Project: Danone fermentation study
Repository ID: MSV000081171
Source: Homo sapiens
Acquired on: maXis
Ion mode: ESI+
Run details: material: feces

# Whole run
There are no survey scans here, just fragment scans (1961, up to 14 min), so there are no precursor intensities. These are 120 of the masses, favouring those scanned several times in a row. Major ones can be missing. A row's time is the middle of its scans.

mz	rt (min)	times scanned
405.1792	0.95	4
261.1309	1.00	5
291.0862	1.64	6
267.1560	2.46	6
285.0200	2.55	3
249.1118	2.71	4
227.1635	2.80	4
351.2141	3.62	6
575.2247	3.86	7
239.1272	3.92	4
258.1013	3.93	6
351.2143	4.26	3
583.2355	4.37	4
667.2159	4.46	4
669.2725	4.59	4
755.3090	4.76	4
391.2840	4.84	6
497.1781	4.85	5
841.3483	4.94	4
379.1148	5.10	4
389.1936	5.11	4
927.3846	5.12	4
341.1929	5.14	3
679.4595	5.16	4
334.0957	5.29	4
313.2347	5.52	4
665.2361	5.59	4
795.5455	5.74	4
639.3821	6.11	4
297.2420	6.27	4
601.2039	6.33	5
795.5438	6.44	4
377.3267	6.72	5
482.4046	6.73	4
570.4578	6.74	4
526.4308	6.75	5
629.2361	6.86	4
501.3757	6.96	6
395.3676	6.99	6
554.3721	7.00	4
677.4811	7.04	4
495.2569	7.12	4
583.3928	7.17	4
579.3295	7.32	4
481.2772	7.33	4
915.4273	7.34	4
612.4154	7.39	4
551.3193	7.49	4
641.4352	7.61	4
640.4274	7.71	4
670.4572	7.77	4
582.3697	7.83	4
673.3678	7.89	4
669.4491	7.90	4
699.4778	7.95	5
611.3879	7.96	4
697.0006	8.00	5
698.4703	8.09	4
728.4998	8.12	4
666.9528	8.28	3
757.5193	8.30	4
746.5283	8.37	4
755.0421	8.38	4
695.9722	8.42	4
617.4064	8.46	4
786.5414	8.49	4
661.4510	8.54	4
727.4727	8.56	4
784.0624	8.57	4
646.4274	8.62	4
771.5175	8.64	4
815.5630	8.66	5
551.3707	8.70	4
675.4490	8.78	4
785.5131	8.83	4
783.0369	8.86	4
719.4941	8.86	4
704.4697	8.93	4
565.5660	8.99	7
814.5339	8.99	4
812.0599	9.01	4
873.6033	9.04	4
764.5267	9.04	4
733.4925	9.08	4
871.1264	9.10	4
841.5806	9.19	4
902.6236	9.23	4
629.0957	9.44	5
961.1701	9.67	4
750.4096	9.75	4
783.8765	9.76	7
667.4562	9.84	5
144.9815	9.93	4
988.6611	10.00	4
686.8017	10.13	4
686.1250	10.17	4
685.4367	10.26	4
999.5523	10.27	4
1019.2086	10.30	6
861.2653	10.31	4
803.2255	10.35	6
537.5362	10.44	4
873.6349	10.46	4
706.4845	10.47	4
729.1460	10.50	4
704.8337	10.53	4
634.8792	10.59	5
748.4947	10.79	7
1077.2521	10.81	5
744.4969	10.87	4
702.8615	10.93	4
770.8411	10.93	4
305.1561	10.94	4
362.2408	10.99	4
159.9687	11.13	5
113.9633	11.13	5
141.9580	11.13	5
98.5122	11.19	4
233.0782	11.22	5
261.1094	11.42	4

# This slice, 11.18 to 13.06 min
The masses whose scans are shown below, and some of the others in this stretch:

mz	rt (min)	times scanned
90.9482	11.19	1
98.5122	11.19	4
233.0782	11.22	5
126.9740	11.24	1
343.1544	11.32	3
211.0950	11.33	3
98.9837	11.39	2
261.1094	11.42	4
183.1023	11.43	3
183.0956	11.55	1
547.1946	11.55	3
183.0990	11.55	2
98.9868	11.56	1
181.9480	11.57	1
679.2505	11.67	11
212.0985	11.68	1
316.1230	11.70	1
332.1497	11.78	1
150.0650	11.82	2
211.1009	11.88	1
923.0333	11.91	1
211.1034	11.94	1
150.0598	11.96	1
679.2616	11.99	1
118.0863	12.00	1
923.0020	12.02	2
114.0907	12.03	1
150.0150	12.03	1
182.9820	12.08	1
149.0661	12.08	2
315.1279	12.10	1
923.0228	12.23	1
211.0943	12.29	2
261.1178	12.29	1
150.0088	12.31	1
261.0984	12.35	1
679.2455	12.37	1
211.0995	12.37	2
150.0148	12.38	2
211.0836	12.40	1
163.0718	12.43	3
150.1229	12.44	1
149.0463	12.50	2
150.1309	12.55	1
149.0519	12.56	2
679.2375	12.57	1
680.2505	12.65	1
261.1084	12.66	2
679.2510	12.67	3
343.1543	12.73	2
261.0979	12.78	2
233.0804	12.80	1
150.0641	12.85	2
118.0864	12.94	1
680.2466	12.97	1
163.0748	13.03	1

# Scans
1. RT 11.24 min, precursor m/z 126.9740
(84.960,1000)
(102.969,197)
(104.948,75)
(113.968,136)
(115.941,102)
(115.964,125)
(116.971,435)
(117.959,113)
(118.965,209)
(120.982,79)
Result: Likely inorganic or metal-containing ion. Confidence 0.80.

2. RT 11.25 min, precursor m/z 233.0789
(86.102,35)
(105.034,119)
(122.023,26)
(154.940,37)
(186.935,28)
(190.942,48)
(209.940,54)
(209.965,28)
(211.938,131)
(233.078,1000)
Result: Ion formula probably C11H14NaO4+. This ion alone may not settle the call.

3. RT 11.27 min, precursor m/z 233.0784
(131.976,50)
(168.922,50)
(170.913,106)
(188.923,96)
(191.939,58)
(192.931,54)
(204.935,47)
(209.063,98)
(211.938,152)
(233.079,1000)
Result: Ion formula probably C11H14NaO4+. This ion alone may not settle the call.

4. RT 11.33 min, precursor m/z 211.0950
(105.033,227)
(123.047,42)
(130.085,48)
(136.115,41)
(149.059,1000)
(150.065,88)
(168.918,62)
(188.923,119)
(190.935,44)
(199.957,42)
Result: [M+H]+ of C11H14O4; best candidate, uncertain: 2-(2-Hydroxyethoxy)ethyl benzoate, O=C(OCCOCCO)c1ccccc1. Confidence 0.69. Likely class: Benzene and substituted derivatives. This scan alone may not settle the call.
Peaks:
- 105.033: C7H5O+
- 149.059: C9H9O2+ loss of C2H6O2
Candidates for C11H14O4 [M+H]+, with the chance of each:
- 2-(2-Hydroxyethoxy)ethyl benzoate, O=C(OCCOCCO)c1ccccc1 (69%)
- none of these (31%)

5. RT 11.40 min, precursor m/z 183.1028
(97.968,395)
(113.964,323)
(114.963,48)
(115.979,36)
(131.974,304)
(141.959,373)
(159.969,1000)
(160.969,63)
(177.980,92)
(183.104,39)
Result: Likely inorganic or metal-containing ion. Confidence 0.80.

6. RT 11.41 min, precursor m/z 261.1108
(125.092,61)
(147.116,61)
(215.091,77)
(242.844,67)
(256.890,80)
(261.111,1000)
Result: Ion formula probably C15H17O4+. This scan alone may not settle the call.

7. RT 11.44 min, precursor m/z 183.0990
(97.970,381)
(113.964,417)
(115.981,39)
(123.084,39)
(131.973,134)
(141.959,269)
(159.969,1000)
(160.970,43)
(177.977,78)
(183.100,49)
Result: Likely inorganic or metal-containing ion. Confidence 0.80.

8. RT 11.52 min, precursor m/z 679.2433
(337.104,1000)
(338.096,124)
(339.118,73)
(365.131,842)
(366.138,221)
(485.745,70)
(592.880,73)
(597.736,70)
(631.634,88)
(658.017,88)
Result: Ion C35H35N8O5S+, likely [M+H]+ of C35H34N8O5S; structure open. Confidence 0.75.
Candidates for C35H34N8O5S [M+H]+, with the chance of each:
- [C-]#[N+]C(=Cc1cc2c(s1)-c1ccc(N(C)CCOC(=O)NCc3ccc(COc4nc(N)nc5nc[nH]c45)cc3)cc1C2(C)C)C(=O)OC (31%)
- COC(=O)C(C#N)=Cc1cc2c(s1)-c1ccc(N(C)CCOC(=O)NCc3ccc(COc4nc(N)nc5nc[nH]c45)cc3)cc1C2(C)C (11%)
- none of these (58%)

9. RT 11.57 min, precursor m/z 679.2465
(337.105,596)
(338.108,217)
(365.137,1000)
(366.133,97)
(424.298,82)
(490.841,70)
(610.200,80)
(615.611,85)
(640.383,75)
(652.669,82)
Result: Ion C35H35N8O5S+, likely [M+H]+ of C35H34N8O5S; structure open. This scan alone may not settle the call. Confidence 0.75.
Candidates for C35H34N8O5S [M+H]+, with the chance of each:
- [C-]#[N+]C(=Cc1cc2c(s1)-c1ccc(N(C)CCOC(=O)NCc3ccc(COc4nc(N)nc5nc[nH]c45)cc3)cc1C2(C)C)C(=O)OC (21%)
- COC(=O)C(C#N)=Cc1cc2c(s1)-c1ccc(N(C)CCOC(=O)NCc3ccc(COc4nc(N)nc5nc[nH]c45)cc3)cc1C2(C)C (12%)
- none of these (67%)

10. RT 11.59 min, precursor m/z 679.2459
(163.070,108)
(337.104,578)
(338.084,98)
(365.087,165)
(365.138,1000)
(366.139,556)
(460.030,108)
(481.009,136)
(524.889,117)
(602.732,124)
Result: Ion formula probably C35H35N8O5S+. Confidence 0.58.
Peaks:
- 163.070: C5H11N2O4+
- 338.084: C19H16NO3S+
Candidates for C35H34N8O5S [M+H]+, with the chance of each:
- [C-]#[N+]C(=Cc1cc2c(s1)-c1ccc(N(C)CCOC(=O)NCc3ccc(COc4nc(N)nc5nc[nH]c45)cc3)cc1C2(C)C)C(=O)OC (19%)
- COC(=O)C(C#N)=Cc1cc2c(s1)-c1ccc(N(C)CCOC(=O)NCc3ccc(COc4nc(N)nc5nc[nH]c45)cc3)cc1C2(C)C (8%)
- none of these (73%)

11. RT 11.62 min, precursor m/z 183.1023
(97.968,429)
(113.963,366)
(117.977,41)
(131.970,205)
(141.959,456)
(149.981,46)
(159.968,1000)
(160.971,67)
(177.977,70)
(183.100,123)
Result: Likely inorganic or metal-containing ion. Confidence 0.80.

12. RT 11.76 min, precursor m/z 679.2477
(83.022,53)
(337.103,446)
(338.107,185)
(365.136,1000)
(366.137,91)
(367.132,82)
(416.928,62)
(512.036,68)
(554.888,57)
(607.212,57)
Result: Ion formula probably C35H35N8O5S+. This scan alone may not settle the call. Confidence 0.71.
Peaks:
- 607.212: C33H31N6O4S+ loss of C2H4N2O
Candidates for C35H34N8O5S [M+H]+, with the chance of each:
- [C-]#[N+]C(=Cc1cc2c(s1)-c1ccc(N(C)CCOC(=O)NCc3ccc(COc4nc(N)nc5nc[nH]c45)cc3)cc1C2(C)C)C(=O)OC (19%)
- COC(=O)C(C#N)=Cc1cc2c(s1)-c1ccc(N(C)CCOC(=O)NCc3ccc(COc4nc(N)nc5nc[nH]c45)cc3)cc1C2(C)C (9%)
- none of these (72%)

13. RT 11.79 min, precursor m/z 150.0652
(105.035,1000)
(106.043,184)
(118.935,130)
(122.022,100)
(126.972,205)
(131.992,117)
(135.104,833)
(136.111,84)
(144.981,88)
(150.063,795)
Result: Ion formula probably C7H8N3O+. This scan alone may not settle the call.

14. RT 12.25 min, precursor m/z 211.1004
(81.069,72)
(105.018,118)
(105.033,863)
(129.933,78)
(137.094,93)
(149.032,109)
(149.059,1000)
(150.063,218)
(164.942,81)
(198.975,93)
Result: Small ions: 81.069 C6H9+.

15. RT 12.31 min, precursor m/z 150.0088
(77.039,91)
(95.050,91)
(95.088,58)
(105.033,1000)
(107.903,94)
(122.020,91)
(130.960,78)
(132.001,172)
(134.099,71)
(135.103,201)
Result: Unassigned.

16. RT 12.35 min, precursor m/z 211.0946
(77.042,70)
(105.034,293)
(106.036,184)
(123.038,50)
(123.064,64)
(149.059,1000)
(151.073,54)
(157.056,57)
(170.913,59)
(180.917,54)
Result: Ion formula probably C9H16NaO4+. This scan alone may not settle the call.

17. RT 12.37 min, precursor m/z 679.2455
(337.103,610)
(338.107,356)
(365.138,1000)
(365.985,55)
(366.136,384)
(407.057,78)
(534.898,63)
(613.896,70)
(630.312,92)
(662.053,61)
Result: Ion formula probably C35H35N8O5S+. This scan alone may not settle the call. Confidence 0.70.
Candidates for C35H34N8O5S [M+H]+, with the chance of each:
- [C-]#[N+]C(=Cc1cc2c(s1)-c1ccc(N(C)CCOC(=O)NCc3ccc(COc4nc(N)nc5nc[nH]c45)cc3)cc1C2(C)C)C(=O)OC (13%)
- COC(=O)C(C#N)=Cc1cc2c(s1)-c1ccc(N(C)CCOC(=O)NCc3ccc(COc4nc(N)nc5nc[nH]c45)cc3)cc1C2(C)C (6%)
- none of these (81%)

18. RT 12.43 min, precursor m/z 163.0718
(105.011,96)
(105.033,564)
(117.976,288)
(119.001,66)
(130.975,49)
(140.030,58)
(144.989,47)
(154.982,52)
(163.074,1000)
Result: Ion formula probably C8H12NaO2+. This scan alone may not settle the call.

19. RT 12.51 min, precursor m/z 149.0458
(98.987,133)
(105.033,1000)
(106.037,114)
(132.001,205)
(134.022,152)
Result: Ion formula probably C6H5N4O+. This scan alone may not settle the call.

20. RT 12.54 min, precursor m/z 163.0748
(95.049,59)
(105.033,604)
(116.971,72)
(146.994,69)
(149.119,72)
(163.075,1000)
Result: Ion C10H11O2+, likely [M+H]+ of C10H10O2; structure open. Confidence 0.84.
Peaks:
- 95.049: C6H7O+ loss of C4H4O
- 105.033: C7H5O+ loss of C3H6O
- 163.075: C10H11O2+ (precursor)

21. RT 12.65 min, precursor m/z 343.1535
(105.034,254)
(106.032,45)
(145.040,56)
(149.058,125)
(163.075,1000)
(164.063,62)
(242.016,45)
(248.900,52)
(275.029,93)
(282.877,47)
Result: [M+H]+ of C20H22O5, probably Di(propylene glycol) dibenzoate, CC(COCC(C)OC(=O)c1ccccc1)OC(=O)c1ccccc1. Confidence 0.76.
Peaks:
- 105.034: C7H5O+ benzoyl
- 163.075: C10H11O2+ (*CC(C)OC(=O)c1ccccc1)
Candidates for C20H22O5 [M+H]+, with the chance of each:
- Di(propylene glycol) dibenzoate, CC(COCC(C)OC(=O)c1ccccc1)OC(=O)c1ccccc1 (76%)
- 3-(3-benzoyloxypropoxy)propyl benzoate, O=C(OCCCOCCCOC(=O)c1ccccc1)c1ccccc1 (8%)
- 2-(2-benzoyloxypropoxy)propyl benzoate, CC(COC(=O)c1ccccc1)OCC(C)OC(=O)c1ccccc1 (6%)
- none of these (10%)

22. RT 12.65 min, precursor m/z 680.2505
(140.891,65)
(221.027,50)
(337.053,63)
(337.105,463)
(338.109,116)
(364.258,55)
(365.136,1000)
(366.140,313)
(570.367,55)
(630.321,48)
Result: Ion formula probably C35H35N8O5S+. The selected precursor is its M+1 isotope peak. Confidence 0.51.

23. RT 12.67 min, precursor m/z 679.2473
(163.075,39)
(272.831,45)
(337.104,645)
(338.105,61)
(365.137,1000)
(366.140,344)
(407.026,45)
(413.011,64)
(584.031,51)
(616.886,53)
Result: Ion formula probably C35H35N8O5S+. This scan alone may not settle the call. Confidence 0.73.
Candidates for C35H34N8O5S [M+H]+, with the chance of each:
- [C-]#[N+]C(=Cc1cc2c(s1)-c1ccc(N(C)CCOC(=O)NCc3ccc(COc4nc(N)nc5nc[nH]c45)cc3)cc1C2(C)C)C(=O)OC (19%)
- COC(=O)C(C#N)=Cc1cc2c(s1)-c1ccc(N(C)CCOC(=O)NCc3ccc(COc4nc(N)nc5nc[nH]c45)cc3)cc1C2(C)C (7%)
- none of these (74%)

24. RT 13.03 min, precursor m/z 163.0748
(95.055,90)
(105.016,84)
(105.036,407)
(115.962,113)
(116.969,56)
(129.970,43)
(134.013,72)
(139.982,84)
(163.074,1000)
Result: Ion formula probably C10H11O2+. This scan alone may not settle the call.

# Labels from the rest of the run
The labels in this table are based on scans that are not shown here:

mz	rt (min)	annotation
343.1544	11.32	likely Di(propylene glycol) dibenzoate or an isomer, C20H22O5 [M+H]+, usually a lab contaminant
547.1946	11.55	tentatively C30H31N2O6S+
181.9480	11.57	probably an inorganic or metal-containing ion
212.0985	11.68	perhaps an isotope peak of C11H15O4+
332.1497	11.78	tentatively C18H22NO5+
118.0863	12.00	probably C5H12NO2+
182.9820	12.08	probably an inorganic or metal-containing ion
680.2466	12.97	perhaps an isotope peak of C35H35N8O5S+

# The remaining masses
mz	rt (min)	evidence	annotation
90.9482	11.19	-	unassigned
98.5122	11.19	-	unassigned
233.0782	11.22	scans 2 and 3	tentatively C11H14NaO4+
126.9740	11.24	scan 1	probably an inorganic or metal-containing ion
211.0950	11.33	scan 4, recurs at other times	tentatively 2-(2-Hydroxyethoxy)ethyl benzoate, C11H14O4 [M+H]+, usually a lab contaminant (perhaps background, or a peak's tail)
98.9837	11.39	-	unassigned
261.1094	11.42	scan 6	tentatively C15H17O4+
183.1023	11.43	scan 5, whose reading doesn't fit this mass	unassigned
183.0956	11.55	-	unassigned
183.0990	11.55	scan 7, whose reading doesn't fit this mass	unassigned
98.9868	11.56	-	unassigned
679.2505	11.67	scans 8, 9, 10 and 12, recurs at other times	probably C35H34N8O5S [M+H]+ (perhaps background, or a peak's tail)
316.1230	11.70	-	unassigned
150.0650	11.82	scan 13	tentatively C7H8N3O+
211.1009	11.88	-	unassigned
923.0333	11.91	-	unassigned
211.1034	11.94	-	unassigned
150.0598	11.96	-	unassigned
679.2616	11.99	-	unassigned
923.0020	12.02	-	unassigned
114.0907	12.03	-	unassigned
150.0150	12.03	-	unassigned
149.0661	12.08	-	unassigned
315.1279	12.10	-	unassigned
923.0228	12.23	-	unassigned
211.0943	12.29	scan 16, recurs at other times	tentatively C9H16NaO4+ (perhaps background, or a peak's tail)
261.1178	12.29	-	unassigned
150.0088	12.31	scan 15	unassigned
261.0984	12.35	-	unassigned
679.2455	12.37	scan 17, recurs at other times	tentatively C35H35N8O5S+ (perhaps background, or a peak's tail)
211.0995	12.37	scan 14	unassigned
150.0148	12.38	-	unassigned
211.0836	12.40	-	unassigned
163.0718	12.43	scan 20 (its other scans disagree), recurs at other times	probably C10H10O2 [M+H]+ (perhaps background, or a peak's tail)
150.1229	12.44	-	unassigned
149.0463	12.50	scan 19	tentatively C6H5N4O+
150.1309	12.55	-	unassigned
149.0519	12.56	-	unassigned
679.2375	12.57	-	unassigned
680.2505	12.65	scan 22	perhaps an isotope peak of C35H35N8O5S+
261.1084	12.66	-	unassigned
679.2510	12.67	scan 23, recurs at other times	tentatively C35H35N8O5S+ (perhaps background, or a peak's tail)
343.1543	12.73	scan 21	likely Di(propylene glycol) dibenzoate, C20H22O5 [M+H]+, usually a lab contaminant
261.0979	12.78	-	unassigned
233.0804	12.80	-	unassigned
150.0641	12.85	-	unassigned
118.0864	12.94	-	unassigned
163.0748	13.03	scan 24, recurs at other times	tentatively C10H11O2+ (perhaps background, or a peak's tail)